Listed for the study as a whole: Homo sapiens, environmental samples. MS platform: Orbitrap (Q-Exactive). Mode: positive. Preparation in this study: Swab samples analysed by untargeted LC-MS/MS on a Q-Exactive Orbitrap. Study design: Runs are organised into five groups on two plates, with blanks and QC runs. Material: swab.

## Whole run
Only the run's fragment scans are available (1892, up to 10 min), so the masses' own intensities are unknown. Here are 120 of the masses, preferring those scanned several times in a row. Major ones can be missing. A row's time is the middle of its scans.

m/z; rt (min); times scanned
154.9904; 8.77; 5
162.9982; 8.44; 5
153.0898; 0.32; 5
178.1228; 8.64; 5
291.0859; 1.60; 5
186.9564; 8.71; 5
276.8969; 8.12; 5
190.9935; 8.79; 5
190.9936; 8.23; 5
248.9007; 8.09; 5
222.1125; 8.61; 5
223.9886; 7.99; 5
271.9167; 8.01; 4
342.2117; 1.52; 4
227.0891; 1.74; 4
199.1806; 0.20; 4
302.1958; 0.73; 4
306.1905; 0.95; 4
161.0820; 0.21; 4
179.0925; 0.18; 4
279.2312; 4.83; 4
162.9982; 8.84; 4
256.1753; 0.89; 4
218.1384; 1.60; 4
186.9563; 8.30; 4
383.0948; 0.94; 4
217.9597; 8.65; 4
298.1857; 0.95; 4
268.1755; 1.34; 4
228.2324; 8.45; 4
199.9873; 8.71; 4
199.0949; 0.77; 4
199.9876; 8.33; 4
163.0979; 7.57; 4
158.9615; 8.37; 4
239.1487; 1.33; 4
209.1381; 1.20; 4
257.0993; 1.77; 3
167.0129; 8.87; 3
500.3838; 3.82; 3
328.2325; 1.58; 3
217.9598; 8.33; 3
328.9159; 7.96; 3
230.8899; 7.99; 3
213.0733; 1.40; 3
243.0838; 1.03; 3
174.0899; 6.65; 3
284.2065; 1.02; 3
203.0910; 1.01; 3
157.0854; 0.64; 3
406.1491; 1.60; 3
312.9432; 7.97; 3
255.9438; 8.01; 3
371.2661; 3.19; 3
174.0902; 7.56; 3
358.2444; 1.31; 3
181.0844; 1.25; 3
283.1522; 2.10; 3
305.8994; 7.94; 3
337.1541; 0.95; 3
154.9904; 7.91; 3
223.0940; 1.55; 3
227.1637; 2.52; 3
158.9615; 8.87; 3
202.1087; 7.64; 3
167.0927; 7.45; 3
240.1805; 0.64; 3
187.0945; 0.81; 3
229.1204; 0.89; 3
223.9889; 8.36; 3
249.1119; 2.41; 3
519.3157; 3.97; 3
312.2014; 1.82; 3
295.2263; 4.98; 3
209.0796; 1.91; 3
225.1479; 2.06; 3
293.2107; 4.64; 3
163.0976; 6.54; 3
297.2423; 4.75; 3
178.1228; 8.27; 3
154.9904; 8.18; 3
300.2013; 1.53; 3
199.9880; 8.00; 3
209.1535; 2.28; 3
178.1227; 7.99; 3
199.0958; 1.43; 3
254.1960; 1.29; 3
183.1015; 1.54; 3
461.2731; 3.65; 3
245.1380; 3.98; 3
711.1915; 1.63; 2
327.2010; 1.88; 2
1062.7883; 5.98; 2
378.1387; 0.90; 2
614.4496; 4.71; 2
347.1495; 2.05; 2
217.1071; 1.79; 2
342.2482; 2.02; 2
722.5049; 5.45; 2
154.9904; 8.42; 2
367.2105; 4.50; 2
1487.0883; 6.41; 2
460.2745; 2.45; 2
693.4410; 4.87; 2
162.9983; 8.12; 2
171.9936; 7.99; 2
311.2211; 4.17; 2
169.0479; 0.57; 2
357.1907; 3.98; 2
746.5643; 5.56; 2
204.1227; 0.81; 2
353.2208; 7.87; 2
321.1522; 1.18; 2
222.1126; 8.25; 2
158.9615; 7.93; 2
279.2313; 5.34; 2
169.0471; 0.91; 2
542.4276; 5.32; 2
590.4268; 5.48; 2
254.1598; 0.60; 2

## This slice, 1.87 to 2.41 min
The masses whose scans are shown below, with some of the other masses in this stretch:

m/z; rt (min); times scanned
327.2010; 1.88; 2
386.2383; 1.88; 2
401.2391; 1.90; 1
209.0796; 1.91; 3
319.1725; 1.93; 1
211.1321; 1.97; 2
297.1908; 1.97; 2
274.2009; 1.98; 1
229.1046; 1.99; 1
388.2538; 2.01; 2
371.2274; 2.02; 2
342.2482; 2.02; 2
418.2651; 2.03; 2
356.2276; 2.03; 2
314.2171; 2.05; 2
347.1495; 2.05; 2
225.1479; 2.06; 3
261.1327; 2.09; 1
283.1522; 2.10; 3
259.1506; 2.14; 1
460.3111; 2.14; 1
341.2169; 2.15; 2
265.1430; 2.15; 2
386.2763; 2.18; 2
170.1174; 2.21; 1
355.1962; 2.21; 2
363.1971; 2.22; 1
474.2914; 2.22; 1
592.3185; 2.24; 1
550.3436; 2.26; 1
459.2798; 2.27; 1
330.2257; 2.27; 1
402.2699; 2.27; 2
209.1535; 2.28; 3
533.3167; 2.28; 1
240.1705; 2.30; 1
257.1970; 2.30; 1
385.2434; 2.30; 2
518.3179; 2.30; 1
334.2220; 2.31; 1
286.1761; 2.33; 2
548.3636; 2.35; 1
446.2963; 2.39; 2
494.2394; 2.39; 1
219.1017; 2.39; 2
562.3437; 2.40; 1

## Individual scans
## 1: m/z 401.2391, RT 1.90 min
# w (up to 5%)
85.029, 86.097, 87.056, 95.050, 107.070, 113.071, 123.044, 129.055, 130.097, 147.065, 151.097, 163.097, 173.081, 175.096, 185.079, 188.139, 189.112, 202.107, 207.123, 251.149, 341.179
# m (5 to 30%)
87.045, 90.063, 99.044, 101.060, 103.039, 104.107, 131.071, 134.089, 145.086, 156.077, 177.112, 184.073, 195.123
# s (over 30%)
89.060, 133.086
C17H37O10+; most likely C17H36O10 as [M+H]+. No structure assigned.
Peaks:
  87.045 C4H7O2+
  89.060 C4H9O2+
  99.044 C5H7O2+
  101.060 C5H9O2+
  103.039 C4H7O3+
  131.071 C6H11O3+
  145.086 C7H13O3+
  151.097 C6H15O4+
  195.123 C8H19O5+
Possible structures for C17H36O10 [M+H]+ (probability):
  OCCOCCOCCOCCOCC(O)COCCOCCOCCO (in silico) (0.08)
  OCCOCCOCCOCCOCC(CO)OCCOCCOCCO (in silico) (0.03)
  not listed (0.89)

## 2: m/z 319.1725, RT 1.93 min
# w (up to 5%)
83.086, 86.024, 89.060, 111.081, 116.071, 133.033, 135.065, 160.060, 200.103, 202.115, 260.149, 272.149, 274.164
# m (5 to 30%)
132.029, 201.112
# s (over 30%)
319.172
[M+Na]+ of C13H28O7, probably hexaethylene glycol monomethyl ether, COCCOCCOCCOCCOCCOCCO. Another ion of the same compound would help confirm this.
Peaks:
  83.086 C6H11+
  89.060 C4H9O2+
  201.112 C10H17O4+
  319.172 C13H28NaO7+ precursor

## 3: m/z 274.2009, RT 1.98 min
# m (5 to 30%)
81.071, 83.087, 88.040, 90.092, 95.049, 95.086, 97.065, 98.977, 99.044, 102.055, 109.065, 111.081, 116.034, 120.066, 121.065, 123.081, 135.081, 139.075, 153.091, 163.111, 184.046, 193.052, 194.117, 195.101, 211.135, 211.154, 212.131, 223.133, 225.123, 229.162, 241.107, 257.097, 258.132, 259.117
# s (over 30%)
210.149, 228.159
The ion is C14H28NO4+.
Peaks:
  81.071 C6H9+
  95.049 C6H7O+
  95.086 C7H11+
  97.065 C6H9O+
  99.044 C5H7O2+
  109.065 C7H9O+
  111.081 C7H11O+
  121.065 C8H9O+
  123.081 C8H11O+
  135.081 C9H11O+
  139.075 C8H11O2+
  163.111 C11H15O+
  194.117 C11H16NO2+
  210.149 C12H20NO2+
  228.159 C12H22NO3+ (loss of C2H6O)

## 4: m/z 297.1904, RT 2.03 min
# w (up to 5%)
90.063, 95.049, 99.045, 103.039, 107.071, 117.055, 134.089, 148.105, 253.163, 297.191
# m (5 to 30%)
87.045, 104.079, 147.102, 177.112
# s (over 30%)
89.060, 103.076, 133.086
Comes out with scan 2, and the two masses fit one molecule, C13H28O7, as [M+Na]+ there and [M+H]+ here. The ion is then C13H29O7+.
Peaks:
  87.045 C4H7O2+
  89.060 C4H9O2+
  103.076 C5H11O2+
  147.102 C7H15O3+
  297.191 C13H29O7+ precursor

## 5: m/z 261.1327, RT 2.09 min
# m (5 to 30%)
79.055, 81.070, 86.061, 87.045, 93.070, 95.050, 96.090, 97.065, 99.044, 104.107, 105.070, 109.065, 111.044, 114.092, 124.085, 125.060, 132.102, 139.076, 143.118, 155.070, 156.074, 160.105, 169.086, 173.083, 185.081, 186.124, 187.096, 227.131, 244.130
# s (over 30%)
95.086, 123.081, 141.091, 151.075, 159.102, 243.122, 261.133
Tentative composition C12H21O6+.
Peaks:
  79.055 C6H7+
  81.070 C6H9+
  87.045 C4H7O2+
  93.070 C7H9+
  95.050 C6H7O+
  95.086 C7H11+
  97.065 C6H9O+
  99.044 C5H7O2+
  105.070 C8H9+
  109.065 C7H9O+
  111.044 C6H7O2+
  123.081 C8H11O+
  125.060 C7H9O2+
  139.076 C8H11O2+
  141.091 C8H13O2+
  151.075 C9H11O2+
  155.070 C8H11O3+
  159.102 C8H15O3+
  169.086 C9H13O3+ (loss of C3H8O3)
  185.081 C9H13O4+ (loss of C3H8O2)
  187.096 C9H15O4+ (loss of C3H6O2)
  243.122 C12H19O5+ (loss of H2O)
  261.133 C12H21O6+ precursor

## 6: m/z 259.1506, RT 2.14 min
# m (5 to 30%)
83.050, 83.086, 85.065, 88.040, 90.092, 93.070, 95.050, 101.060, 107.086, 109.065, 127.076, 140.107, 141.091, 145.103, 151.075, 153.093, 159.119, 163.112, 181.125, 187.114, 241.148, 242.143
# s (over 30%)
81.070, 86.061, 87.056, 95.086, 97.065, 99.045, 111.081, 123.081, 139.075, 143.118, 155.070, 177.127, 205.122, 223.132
Small ions: 107.086 C8H11+, 95.086 C7H11+, 93.070 C7H9+, 90.092 C4H12NO+, 83.086 C6H11+, 81.070 C6H9+.

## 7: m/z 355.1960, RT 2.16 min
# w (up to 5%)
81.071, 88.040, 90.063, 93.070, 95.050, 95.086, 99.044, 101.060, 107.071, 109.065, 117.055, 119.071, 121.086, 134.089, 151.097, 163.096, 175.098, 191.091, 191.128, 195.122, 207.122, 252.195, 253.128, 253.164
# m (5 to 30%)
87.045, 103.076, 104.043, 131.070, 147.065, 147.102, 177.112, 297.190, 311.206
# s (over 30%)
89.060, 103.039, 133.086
C15H31O9+; most likely C15H30O9 as [M+H]+. No structure assigned.
Peaks:
  87.045 C4H7O2+
  89.060 C4H9O2+
  103.039 C4H7O3+
  103.076 C5H11O2+
  131.070 C6H11O3+
  147.065 C6H11O4+
  147.102 C7H15O3+
  297.190 C13H29O7+ (loss of C2H2O2)
  311.206 C14H31O7+ (loss of CO2)

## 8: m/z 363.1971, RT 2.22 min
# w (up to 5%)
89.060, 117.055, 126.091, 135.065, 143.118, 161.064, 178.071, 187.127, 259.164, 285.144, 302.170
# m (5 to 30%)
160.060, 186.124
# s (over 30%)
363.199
Tentative composition C15H32NaO8+. Another ion of the same compound would help confirm this.

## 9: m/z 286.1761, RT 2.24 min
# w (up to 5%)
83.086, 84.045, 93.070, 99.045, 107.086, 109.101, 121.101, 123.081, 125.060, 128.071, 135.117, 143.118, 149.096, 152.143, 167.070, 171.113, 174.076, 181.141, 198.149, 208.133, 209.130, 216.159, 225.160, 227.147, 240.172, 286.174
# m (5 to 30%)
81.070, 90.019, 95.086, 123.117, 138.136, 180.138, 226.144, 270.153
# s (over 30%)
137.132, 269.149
Tentative composition C13H24N3O4+.
Peaks:
  81.070 C6H9+
  90.019 C2H4NO3+
  95.086 C7H11+
  123.117 C9H15+
  135.117 C10H15+
  137.132 C10H17+
  180.138 C11H18NO+
  226.144 C12H20NO3+ (loss of CH4N2O)
  269.149 C13H21N2O4+ (loss of NH3)
  286.174 C13H24N3O4+ precursor

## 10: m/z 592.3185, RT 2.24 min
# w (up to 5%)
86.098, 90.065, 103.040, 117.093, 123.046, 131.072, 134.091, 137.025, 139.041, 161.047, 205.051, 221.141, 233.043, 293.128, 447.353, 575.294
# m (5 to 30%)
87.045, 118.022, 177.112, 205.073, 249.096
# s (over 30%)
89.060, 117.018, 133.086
C24H50NO15+; most likely C24H46O15 as [M+NH4]+. No structure assigned.
Peaks:
  87.045 C4H7O2+
  89.060 C4H9O2+
  117.018 C4H5O4+
  249.096 C10H17O7+
Possible structures for C24H46O15 [M+NH4]+ (probability):
  O=C(O)C(=O)OCCOCCOCCOCCOCCOCCOCCOCCOCCOCCOCCO (in silico) (0.19)
  OCCOCCOCCOCCOCCOCCOCCOCCOCCOCCOCCOC12OC1(O)O2 (0.04)
  not listed (0.77)

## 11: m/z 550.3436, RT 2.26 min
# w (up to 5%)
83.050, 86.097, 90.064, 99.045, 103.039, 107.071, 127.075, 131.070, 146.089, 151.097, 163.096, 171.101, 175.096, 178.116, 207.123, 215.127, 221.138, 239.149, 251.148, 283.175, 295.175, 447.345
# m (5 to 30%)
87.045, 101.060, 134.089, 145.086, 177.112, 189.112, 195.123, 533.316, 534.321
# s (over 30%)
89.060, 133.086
Tentatively OCCOCCOCCOCC(COCCOCCO)(COCCOCCO)COCCOCCO or a related isomer (C23H48O13, [M+NH4]+).
Peaks:
  87.045 C4H7O2+
  89.060 C4H9O2+
  101.060 C5H9O2+
  145.086 C7H13O3+
  189.112 C9H17O4+
  195.123 C8H19O5+
  239.149 C10H23O6+
  533.316 C23H49O13+ (loss of NH3)

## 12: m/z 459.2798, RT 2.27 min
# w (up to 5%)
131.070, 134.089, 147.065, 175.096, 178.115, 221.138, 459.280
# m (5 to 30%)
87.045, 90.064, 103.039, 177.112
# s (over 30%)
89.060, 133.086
The ion is C20H43O11+. Likely class: Organooxygen compounds.
Peaks:
  87.045 C4H7O2+
  89.060 C4H9O2+
  103.039 C4H7O3+
  459.280 C20H43O11+ precursor

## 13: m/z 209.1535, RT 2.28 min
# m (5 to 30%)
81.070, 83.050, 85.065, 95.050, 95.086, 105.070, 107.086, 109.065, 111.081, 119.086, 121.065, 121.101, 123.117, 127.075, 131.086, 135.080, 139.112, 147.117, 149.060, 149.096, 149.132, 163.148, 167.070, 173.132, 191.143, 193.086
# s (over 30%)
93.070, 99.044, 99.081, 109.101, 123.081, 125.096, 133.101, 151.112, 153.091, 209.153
The ion is C13H21O2+.
Peaks:
  81.070 C6H9+
  83.050 C5H7O+
  85.065 C5H9O+
  93.070 C7H9+
  95.050 C6H7O+
  95.086 C7H11+
  99.044 C5H7O2+
  99.081 C6H11O+
  105.070 C8H9+
  107.086 C8H11+
  109.065 C7H9O+
  109.101 C8H13+
  111.081 C7H11O+ (loss of C6H10O)
  119.086 C9H11+ (loss of C4H10O2)
  121.065 C8H9O+ (loss of C5H12O)
  121.101 C9H13+ (loss of C4H8O2)
  123.081 C8H11O+ (loss of C5H10O)
  123.117 C9H15+ (loss of C4H6O2)
  125.096 C8H13O+ (loss of C5H8O)
  127.075 C7H11O2+ (loss of C6H10)
  131.086 C10H11+
  135.080 C9H11O+ (loss of C4H10O)
  139.112 C9H15O+ (loss of C4H6O)
  147.117 C11H15+ (loss of C2H6O2)
  149.096 C10H13O+ (loss of C3H8O)
  149.132 C11H17+ (loss of C2H4O2)
  151.112 C10H15O+ (loss of C3H6O)
  153.091 C9H13O2+ (loss of C4H8)
  163.148 C12H19+ (loss of CH2O2)
  173.132 C13H17+ (loss of 2 H2O)
  191.143 C13H19O+ (loss of H2O)
  209.153 C13H21O2+ precursor

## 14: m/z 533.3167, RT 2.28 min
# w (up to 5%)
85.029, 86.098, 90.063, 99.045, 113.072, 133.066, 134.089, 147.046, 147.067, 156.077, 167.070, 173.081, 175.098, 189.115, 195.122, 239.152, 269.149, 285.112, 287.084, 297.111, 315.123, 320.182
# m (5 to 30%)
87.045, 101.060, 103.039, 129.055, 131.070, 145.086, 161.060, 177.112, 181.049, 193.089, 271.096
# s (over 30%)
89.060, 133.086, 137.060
Comes out with scan 11, and together they fit one molecule, C23H48O13, as [M+NH4]+ there and [M+H]+ here. So this ion is probably C23H49O13+.
Peaks:
  87.045 C4H7O2+
  89.060 C4H9O2+
  101.060 C5H9O2+
  103.039 C4H7O3+
  129.055 C6H9O3+
  131.070 C6H11O3+
  137.060 C8H9O2+
  145.086 C7H13O3+
  161.060 C10H9O2+
  181.049 C9H9O4+
  271.096 C16H15O4+

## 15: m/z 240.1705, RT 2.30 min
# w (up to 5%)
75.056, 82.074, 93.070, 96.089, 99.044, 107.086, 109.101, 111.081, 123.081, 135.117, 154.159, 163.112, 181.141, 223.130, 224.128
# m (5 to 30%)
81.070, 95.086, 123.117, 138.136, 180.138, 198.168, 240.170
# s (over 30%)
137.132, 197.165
C12H22N3O2+; most likely C12H21N3O2 as [M+H]+. No structure assigned.
Peaks:
  81.070 C6H9+
  95.086 C7H11+
  123.117 C9H15+
  137.132 C10H17+
  154.159 C10H20N+ (loss of C2H2N2O2)
  180.138 C11H18NO+ (loss of CH4N2O)
  197.165 C11H21N2O+ (loss of HNCO)
  240.170 C12H22N3O2+ precursor
Possible structures (probability):
  (5-isocyanato-1,3,3-trimethylcyclohexyl)methylurea, CC1(C)CC(N=C=O)CC(C)(CNC(N)=O)C1 as [M+H]+ (0.18)
  [3-(isocyanatomethyl)-3,5,5-trimethylcyclohexyl]urea, CC1(C)CC(NC(N)=O)CC(C)(CN=C=O)C1 as [M+H]+ (0.05)
  Isophorone diisocyanate, CC1(C)CC(N=C=O)CC(C)(CN=C=O)C1 as [M+NH4]+ (0.04)
  not listed (0.73)

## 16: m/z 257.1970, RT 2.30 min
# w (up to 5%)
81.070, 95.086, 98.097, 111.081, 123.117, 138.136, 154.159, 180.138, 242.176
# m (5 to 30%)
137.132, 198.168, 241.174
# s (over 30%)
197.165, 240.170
[M+H]+ of C12H24N4O2; best candidate, uncertain: [3-[(carbamoylamino)methyl]-3,5,5-trimethylcyclohexyl]urea, CC1(C)CC(NC(N)=O)CC(C)(CNC(N)=O)C1.
Peaks:
  81.070 C6H9+
  137.132 C10H17+
  180.138 C11H18NO+ (loss of CH7N3O)
  197.165 C11H21N2O+ (loss of CH4N2O)
  240.170 C12H22N3O2+ (loss of NH3)
Possible structures for C12H24N4O2 [M+H]+ (probability):
  [3-[(carbamoylamino)methyl]-3,5,5-trimethylcyclohexyl]urea, CC1(C)CC(NC(N)=O)CC(C)(CNC(N)=O)C1 (0.67)
  not listed (0.33)

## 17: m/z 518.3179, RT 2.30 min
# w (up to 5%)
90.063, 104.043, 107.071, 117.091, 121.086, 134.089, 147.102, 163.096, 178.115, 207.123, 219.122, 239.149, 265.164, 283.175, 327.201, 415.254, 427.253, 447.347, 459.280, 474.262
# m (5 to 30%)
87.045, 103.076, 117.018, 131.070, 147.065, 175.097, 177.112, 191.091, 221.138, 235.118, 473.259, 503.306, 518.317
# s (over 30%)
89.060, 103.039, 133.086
C22H48NO12+; most likely C22H44O12 as [M+NH4]+. No structure assigned. Likely class: Carboxylic acids and derivatives.
Peaks:
  87.045 C4H7O2+
  89.060 C4H9O2+
  103.039 C4H7O3+
  103.076 C5H11O2+
  117.018 C4H5O4+
  131.070 C6H11O3+
  147.065 C6H11O4+
  175.097 C8H15O4+
  191.091 C8H15O5+
  221.138 C10H21O5+
  235.118 C10H19O6+
  473.259 C20H41O12+ (loss of C2H7N)
  518.317 C22H48NO12+ precursor
Possible structures for C22H44O12 [M+NH4]+ (probability):
  CCOC(=O)COCCOCCOCCOCCOCCOCCOCCOCCOCCO (in silico) (0.20)
  COC(=O)CCOCCOCCOCCOCCOCCOCCOCCOCCOCCO (0.03)
  not listed (0.77)

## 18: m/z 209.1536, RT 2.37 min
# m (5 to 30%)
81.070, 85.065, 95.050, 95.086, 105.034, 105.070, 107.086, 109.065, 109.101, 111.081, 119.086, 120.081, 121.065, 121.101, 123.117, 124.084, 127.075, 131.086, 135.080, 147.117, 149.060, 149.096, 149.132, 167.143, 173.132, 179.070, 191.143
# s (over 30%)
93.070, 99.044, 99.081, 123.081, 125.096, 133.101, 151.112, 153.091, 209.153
The ion is best explained as C13H21O2+.
Peaks:
  81.070 C6H9+
  85.065 C5H9O+
  93.070 C7H9+
  95.050 C6H7O+
  95.086 C7H11+
  99.044 C5H7O2+
  99.081 C6H11O+
  105.034 C7H5O+
  105.070 C8H9+
  107.086 C8H11+
  109.065 C7H9O+
  109.101 C8H13+
  111.081 C7H11O+ (loss of C6H10O)
  119.086 C9H11+ (loss of C4H10O2)
  121.065 C8H9O+ (loss of C5H12O)
  121.101 C9H13+ (loss of C4H8O2)
  123.081 C8H11O+ (loss of C5H10O)
  123.117 C9H15+ (loss of C4H6O2)
  125.096 C8H13O+ (loss of C5H8O)
  127.075 C7H11O2+ (loss of C6H10)
  131.086 C10H11+
  135.080 C9H11O+ (loss of C4H10O)
  147.117 C11H15+ (loss of C2H6O2)
  149.096 C10H13O+ (loss of C3H8O)
  149.132 C11H17+ (loss of C2H4O2)
  151.112 C10H15O+ (loss of C3H6O)
  153.091 C9H13O2+ (loss of C4H8)
  167.143 C11H19O+ (loss of C2H2O)
  173.132 C13H17+ (loss of 2 H2O)
  191.143 C13H19O+ (loss of H2O)
  209.153 C13H21O2+ precursor

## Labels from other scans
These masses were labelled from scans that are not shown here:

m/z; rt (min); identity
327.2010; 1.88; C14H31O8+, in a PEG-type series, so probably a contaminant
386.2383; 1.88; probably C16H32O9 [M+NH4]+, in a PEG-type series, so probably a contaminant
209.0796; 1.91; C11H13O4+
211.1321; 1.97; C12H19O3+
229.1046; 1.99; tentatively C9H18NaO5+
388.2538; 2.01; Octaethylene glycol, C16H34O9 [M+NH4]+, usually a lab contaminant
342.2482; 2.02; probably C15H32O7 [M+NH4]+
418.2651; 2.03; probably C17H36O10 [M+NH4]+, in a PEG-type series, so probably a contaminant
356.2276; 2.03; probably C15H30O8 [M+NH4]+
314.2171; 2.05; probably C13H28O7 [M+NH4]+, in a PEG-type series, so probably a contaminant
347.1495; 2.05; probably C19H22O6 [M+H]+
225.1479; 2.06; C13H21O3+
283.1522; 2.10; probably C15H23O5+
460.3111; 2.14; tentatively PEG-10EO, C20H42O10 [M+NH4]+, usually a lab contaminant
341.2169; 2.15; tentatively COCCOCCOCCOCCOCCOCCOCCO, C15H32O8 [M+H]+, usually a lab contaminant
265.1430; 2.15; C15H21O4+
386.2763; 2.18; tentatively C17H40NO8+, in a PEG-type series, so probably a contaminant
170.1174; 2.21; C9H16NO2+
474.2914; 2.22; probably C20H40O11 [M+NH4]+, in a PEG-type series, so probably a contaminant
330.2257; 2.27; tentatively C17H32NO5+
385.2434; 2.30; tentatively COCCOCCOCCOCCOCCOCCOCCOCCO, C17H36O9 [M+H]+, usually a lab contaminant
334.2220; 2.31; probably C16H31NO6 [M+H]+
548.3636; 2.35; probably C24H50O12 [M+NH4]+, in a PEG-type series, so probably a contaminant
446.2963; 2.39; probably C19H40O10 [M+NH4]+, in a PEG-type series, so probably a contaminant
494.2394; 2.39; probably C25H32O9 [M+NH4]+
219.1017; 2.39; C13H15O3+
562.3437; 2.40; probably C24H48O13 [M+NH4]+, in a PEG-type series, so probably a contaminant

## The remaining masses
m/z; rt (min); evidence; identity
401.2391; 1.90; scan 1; probably C17H36O10 [M+H]+
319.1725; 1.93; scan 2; likely hexaethylene glycol monomethyl ether, C13H28O7 [M+Na]+, usually a lab contaminant
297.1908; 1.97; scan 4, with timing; probably [M+H]+ of the molecule that gives 319.1725 (likely hexaethylene glycol monomethyl ether), usually a lab contaminant
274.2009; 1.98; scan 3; C14H28NO4+
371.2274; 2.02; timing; probably [M+H]+ of the molecule that gives 388.2538 (Octaethylene glycol), usually a lab contaminant
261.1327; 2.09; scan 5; tentatively C12H21O6+
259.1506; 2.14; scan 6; unknown
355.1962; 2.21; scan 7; probably C15H30O9 [M+H]+
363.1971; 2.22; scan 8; tentatively C15H32NaO8+
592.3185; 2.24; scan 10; probably C24H46O15 [M+NH4]+
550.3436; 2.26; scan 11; tentatively OCCOCCOCCOCC(COCCOCCO)(COCCOCCO)COCCOCCO or an isomer, C23H48O13 [M+NH4]+, usually a lab contaminant
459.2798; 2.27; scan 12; C20H43O11+, in a PEG-type series, so probably a contaminant
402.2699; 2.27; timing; probably [M+NH4]+ of the molecule that gives 385.2434 (tentatively COCCOCCOCCOCCOCCOCCOCCOCCO), usually a lab contaminant
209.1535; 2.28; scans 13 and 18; C13H21O2+
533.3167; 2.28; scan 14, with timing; probably [M+H]+ of the molecule that gives 550.3436 (tentatively OCCOCCOCCOCC(COCCOCCO)(COCCOCCO)COCCOCCO or an isomer), usually a lab contaminant
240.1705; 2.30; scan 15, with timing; probably [M+H-NH3]+ of the molecule that gives 257.1970 (C12H24N4O2)
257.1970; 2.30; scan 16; tentatively [3-[(carbamoylamino)methyl]-3,5,5-trimethylcyclohexyl]urea, C12H24N4O2 [M+H]+
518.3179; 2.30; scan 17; probably C22H44O12 [M+NH4]+, in a PEG-type series, so probably a contaminant
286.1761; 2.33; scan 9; tentatively C13H24N3O4+

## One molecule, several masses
- At 1.93 min, 2 masses probably come from one molecule, likely hexaethylene glycol monomethyl ether (C13H28O7), usually a lab contaminant: 319.1725 [M+Na]+ and 297.1908 [M+H]+.
- At 2.01 min, 2 masses probably come from one molecule, Octaethylene glycol (C16H34O9), usually a lab contaminant: 388.2538 [M+NH4]+ and 371.2274 [M+H]+.
- At 2.26 min, 2 masses probably come from one molecule, tentatively OCCOCCOCCOCC(COCCOCCO)(COCCOCCO)COCCOCCO or an isomer (C23H48O13), usually a lab contaminant: 550.3436 [M+NH4]+ and 533.3167 [M+H]+.
- At 2.30 min, 2 masses probably come from one molecule, tentatively [3-[(carbamoylamino)methyl]-3,5,5-trimethylcyclohexyl]urea (C12H24N4O2): 257.1970 [M+H]+ and 240.1705 [M+H-NH3]+.
- At 2.30 min, 2 masses probably come from one molecule, tentatively COCCOCCOCCOCCOCCOCCOCCOCCO (C17H36O9), usually a lab contaminant: 385.2434 [M+H]+ and 402.2699 [M+NH4]+.